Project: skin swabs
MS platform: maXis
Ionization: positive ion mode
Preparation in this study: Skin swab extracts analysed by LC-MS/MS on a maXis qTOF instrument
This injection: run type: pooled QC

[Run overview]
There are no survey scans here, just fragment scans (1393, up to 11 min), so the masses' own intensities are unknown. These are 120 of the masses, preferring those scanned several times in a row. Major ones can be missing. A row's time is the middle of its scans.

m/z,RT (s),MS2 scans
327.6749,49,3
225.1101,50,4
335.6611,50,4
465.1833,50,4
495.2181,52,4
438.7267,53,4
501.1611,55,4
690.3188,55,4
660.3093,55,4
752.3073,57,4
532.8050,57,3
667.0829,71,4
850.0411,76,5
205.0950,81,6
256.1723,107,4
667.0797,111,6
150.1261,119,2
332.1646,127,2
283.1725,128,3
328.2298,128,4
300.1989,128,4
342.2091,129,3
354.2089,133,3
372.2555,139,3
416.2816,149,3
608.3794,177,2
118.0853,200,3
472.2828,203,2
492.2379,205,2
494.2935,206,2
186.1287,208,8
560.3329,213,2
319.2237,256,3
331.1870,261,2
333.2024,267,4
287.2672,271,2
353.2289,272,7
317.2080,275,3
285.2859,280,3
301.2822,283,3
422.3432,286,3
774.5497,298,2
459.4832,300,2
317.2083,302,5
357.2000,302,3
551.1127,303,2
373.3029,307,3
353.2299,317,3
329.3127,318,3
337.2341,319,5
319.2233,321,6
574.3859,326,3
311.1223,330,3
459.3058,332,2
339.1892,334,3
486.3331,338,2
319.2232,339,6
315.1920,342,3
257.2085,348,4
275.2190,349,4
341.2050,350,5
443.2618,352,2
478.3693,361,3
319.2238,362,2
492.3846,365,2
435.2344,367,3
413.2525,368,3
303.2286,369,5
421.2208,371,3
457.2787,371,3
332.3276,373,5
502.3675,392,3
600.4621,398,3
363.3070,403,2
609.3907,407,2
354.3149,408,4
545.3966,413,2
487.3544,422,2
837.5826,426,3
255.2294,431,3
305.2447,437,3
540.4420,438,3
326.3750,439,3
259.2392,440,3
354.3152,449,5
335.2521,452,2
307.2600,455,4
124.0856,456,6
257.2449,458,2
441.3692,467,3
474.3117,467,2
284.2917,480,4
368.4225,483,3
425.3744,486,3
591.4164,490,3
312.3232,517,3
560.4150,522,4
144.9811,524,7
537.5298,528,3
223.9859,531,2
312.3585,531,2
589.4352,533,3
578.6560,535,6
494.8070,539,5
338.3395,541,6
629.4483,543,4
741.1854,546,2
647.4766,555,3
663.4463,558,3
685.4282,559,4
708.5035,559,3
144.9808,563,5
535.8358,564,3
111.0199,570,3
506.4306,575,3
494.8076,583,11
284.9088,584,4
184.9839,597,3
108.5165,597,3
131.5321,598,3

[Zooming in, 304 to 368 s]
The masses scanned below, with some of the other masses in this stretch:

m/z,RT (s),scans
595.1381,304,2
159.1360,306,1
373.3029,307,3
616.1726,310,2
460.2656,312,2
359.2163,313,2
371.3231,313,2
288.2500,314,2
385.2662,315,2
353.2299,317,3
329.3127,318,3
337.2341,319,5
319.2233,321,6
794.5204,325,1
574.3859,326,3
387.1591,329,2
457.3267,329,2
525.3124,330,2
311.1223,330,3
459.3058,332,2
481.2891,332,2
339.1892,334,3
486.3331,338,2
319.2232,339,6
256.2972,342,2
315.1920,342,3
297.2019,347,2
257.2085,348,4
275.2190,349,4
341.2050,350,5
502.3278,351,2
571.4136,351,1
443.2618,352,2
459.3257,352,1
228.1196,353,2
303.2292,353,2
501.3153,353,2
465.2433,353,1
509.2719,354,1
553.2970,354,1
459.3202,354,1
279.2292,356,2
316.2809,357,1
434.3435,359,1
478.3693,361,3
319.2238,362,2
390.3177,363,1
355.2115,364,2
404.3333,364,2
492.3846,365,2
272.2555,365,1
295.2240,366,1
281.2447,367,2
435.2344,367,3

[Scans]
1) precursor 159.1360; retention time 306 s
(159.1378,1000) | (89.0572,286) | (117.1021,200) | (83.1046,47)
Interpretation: The ion is C9H19O2+. A better scan would help confirm this.

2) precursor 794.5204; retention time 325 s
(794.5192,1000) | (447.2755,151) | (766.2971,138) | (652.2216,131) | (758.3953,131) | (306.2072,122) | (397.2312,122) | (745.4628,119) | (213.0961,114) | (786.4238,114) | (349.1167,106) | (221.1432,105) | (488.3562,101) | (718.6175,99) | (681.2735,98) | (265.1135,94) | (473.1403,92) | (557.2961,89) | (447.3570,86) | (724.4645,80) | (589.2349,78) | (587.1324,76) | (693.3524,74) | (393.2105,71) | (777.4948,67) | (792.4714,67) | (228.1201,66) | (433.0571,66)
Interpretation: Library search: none. Formula: undetermined. Mass differences fit NH3 to 777.4948.

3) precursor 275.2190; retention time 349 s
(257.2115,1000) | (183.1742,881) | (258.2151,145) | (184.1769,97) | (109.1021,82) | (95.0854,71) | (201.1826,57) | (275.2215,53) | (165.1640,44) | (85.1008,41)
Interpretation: Probably MG 12:0, C15H30O4, as [M+H]+. Estimated probability 0.77.

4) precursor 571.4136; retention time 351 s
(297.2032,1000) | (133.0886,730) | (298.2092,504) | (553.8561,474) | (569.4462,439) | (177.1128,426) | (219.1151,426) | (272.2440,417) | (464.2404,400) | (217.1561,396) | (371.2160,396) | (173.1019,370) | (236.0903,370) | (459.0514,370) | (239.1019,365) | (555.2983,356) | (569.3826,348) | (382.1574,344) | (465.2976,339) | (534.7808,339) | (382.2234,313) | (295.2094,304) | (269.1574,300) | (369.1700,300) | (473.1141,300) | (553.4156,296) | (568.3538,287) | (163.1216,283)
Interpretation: Appears at about the same time as scan 3, and together they fit one molecule, C15H30O4, as [M+H]+ there and [2M+Na]+ here. That would make the ion C30H60NaO8+.

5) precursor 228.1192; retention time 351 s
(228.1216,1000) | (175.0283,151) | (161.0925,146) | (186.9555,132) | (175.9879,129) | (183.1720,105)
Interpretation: Best ion formula, uncertain: C9H19NNaO4+. This ion alone may not settle the call.

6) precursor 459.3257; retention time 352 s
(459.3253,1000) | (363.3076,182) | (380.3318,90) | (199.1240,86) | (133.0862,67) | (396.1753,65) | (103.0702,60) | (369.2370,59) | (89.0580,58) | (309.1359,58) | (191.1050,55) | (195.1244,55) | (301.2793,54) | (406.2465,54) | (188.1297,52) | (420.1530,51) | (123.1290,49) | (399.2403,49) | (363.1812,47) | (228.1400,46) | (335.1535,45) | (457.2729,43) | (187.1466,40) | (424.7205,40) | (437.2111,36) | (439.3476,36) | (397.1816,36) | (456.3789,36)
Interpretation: Best ion formula, uncertain: C30H44NaO2+. This ion alone may not settle the call.

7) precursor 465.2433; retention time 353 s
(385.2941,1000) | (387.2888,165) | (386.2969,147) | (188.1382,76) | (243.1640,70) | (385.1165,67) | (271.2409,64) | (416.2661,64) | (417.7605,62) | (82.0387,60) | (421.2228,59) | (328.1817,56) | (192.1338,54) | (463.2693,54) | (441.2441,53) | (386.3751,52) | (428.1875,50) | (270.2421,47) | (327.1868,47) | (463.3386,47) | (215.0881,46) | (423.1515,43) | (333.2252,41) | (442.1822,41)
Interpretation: Best ion formula, uncertain: C20H42NaO8S+. A better scan would help confirm this. Estimated probability 0.56.
Ranked candidates for C20H42O8S [M+Na]+: CCCCCCCCCCCCOCCOCCOCCOCCOS(=O)(=O)O 0.34 | none of these 0.66

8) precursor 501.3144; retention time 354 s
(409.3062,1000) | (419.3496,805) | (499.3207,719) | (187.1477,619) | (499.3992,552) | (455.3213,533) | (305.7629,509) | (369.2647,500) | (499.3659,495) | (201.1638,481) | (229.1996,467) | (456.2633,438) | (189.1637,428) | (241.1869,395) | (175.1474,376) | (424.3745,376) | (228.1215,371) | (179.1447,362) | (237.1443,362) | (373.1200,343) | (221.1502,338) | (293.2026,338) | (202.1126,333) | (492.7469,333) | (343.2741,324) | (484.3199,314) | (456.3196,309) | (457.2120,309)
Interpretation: Best ion formula, uncertain: C30H45O6+. A better scan would help confirm this. Much of the strong signal is not assigned to this ion.

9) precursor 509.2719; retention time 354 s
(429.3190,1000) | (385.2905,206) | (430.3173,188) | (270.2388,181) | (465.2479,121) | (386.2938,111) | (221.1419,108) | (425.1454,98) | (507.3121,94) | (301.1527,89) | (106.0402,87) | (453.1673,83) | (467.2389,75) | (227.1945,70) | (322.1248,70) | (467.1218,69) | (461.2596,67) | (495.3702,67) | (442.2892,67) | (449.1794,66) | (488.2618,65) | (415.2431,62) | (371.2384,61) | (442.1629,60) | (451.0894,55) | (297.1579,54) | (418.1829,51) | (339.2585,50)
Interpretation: Likely formula C22H46O9S ([M+Na]+, ion C22H46NaO9S+). Estimated probability 0.88. Class: Organic sulfuric acids and derivatives. A better scan would help confirm this.
Ranked candidates for C22H46O9S [M+Na]+: C12-alkyl-5-ethoxy-sulfate, CCCCCCCCCCCCOCCOCCOCCOCCOCCOS(=O)(=O)O 0.35 | none of these 0.65

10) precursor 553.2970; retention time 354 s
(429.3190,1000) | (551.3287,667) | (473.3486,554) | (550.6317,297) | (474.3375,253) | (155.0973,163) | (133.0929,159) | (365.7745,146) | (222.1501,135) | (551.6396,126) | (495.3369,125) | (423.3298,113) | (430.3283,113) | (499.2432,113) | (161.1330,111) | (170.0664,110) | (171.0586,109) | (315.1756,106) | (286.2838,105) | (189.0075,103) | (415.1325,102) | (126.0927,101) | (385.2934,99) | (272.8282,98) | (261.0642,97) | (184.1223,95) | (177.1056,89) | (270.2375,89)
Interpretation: The ion is C24H50NaO10S+. A better scan would help confirm this.

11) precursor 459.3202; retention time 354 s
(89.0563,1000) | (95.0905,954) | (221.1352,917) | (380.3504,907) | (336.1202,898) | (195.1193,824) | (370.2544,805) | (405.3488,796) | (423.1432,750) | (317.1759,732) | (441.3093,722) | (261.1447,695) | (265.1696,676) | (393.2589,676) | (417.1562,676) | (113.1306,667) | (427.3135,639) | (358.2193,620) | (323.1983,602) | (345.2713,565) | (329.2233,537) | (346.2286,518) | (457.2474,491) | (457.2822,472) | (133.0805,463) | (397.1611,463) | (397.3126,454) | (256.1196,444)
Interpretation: Best ion formula, uncertain: C30H44NaO2+. This ion alone may not settle the call.

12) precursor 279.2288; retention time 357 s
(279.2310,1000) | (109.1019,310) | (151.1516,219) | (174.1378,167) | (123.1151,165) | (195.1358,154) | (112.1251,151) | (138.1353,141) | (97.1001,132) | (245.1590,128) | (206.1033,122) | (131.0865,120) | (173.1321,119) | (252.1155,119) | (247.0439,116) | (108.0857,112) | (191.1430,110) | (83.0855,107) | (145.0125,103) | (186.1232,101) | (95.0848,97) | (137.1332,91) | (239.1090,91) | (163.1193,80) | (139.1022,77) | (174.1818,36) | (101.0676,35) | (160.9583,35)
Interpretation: The ion is C18H31O2+. A better scan would help confirm this.

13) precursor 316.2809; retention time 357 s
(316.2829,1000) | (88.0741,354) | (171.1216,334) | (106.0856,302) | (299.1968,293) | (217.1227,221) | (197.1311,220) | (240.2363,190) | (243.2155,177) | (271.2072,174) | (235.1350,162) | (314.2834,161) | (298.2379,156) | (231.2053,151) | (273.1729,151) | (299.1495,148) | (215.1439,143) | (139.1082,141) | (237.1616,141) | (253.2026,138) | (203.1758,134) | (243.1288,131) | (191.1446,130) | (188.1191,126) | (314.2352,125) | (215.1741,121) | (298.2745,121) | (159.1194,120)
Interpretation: Best ion formula, uncertain: C18H38NO3+. A better scan would help confirm this. Much of the strong signal is not assigned to this ion.

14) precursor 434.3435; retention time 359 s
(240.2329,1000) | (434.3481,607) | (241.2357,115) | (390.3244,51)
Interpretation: Likely formula C23H47NO6 ([M+H]+, ion C23H48NO6+). Estimated probability 0.84.
Ranked candidates for C23H47NO6 [M+H]+: CCCCCCCCCCCCN(C=O)CCOCCOCCOCCOCCO (in silico) 0.23 | none of these 0.77

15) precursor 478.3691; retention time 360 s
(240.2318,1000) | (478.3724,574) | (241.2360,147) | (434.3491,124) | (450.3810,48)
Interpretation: Best ion formula, uncertain: C32H48NO2+. This ion alone may not settle the call. Estimated probability 0.50.

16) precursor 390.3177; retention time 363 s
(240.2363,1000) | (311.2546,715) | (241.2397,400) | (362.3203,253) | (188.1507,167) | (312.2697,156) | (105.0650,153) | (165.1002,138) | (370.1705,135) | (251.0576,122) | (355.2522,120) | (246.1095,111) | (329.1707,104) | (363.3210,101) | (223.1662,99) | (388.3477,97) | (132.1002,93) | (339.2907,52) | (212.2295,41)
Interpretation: Best ion formula, uncertain: C21H44NO5+. A better scan would help confirm this.

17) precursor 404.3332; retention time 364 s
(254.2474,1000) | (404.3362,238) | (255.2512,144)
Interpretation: Likely formula C22H45NO5 ([M+H]+, ion C22H46NO5+). Estimated probability 0.81.
Ranked candidates for C22H45NO5 [M+H]+: CCCCCCCCCCCCN(CCOCCOCCOCCO)C(C)=O (in silico) 0.16 | none of these 0.84

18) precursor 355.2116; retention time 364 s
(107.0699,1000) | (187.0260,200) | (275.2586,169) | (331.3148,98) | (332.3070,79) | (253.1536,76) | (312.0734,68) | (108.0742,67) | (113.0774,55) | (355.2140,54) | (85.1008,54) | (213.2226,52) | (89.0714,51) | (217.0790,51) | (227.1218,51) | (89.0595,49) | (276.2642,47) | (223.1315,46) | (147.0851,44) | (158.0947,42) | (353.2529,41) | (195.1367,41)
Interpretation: [M+H]+ of C16H34O6S; probably 2-(2-dodecoxyethoxy)ethyl hydrogen sulfate, CCCCCCCCCCCCOCCOCCOS(=O)(=O)O or a near isomer. Estimated probability 0.72.

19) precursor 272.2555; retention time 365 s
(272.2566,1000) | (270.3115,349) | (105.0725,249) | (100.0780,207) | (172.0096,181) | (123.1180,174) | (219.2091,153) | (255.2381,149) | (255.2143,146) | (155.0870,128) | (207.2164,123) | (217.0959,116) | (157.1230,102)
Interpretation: The ion is C16H34NO2+. A better scan would help confirm this.

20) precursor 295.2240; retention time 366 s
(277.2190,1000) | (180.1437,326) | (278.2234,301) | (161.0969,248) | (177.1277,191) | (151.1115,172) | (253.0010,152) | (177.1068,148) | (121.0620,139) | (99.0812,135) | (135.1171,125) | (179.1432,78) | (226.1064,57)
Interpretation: Best ion formula, uncertain: C18H31O3+. A better scan would help confirm this. Estimated probability 0.89.

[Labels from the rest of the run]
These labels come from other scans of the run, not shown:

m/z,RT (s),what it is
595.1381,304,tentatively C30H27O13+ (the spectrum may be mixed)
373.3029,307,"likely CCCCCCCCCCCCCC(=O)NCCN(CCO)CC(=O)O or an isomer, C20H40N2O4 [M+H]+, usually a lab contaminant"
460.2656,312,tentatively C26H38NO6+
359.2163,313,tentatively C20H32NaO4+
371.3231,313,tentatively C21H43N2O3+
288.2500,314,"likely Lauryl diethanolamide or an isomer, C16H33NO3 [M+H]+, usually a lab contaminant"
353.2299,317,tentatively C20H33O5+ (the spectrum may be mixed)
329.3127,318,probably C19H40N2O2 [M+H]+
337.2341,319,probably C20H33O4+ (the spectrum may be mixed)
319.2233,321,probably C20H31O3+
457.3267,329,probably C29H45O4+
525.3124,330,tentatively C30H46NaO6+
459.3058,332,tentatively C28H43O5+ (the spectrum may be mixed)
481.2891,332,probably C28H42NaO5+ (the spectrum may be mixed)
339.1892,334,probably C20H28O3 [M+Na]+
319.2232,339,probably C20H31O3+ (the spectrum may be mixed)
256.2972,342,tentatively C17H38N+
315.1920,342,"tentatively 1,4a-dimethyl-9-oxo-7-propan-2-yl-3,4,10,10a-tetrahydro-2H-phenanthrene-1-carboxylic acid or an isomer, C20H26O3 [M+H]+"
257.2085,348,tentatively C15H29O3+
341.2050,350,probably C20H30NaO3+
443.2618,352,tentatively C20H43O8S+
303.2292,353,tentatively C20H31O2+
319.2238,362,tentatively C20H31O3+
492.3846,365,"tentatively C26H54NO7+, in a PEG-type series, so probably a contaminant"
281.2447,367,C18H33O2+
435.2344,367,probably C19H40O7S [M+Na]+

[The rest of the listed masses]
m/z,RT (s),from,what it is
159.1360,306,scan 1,probably C9H19O2+
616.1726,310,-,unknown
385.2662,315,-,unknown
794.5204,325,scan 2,unknown
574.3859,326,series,"likely a PEG-type polymer or detergent, in a series with steps of C2H4O"
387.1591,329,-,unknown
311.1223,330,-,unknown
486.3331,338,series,"likely a PEG-type polymer or detergent, in a series with steps of C2H4O"
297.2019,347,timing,probably [M+Na]+ of the molecule that gives 275.2190 (likely MG 12:0)
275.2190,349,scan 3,"likely MG 12:0, C15H30O4 [M+H]+"
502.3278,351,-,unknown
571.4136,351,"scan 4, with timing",probably [2M+Na]+ of the molecule that gives 275.2190 (likely MG 12:0)
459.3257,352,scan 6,tentatively C30H44NaO2+
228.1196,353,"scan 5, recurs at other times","tentatively C9H19NNaO4+ (perhaps background, or a peak's tail)"
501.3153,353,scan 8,tentatively C30H45O6+ (the spectrum may be mixed)
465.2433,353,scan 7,tentatively C20H42NaO8S+
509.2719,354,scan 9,probably C22H46O9S [M+Na]+
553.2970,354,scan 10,probably C24H50NaO10S+
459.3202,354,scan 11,tentatively C30H44NaO2+
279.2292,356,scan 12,probably C18H31O2+
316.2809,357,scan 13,"tentatively C18H38NO3+ (the spectrum may be mixed), in a PEG-type series, so probably a contaminant"
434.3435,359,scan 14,probably C23H47NO6 [M+H]+
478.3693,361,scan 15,tentatively C32H48NO2+
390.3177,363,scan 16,tentatively C21H44NO5+
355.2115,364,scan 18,"likely 2-(2-dodecoxyethoxy)ethyl hydrogen sulfate or an isomer, C16H34O6S [M+H]+, usually a lab contaminant"
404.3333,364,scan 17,"probably C22H45NO5 [M+H]+, in a PEG-type series, so probably a contaminant"
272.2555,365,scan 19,"probably C16H34NO2+, in a PEG-type series, so probably a contaminant"
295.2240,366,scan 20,tentatively C18H31O3+

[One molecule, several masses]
- At 349 s, 3 masses probably come from one molecule, likely MG 12:0 (C15H30O4): 275.2190 [M+H]+, 297.2019 [M+Na]+ and 571.4136 [2M+Na]+.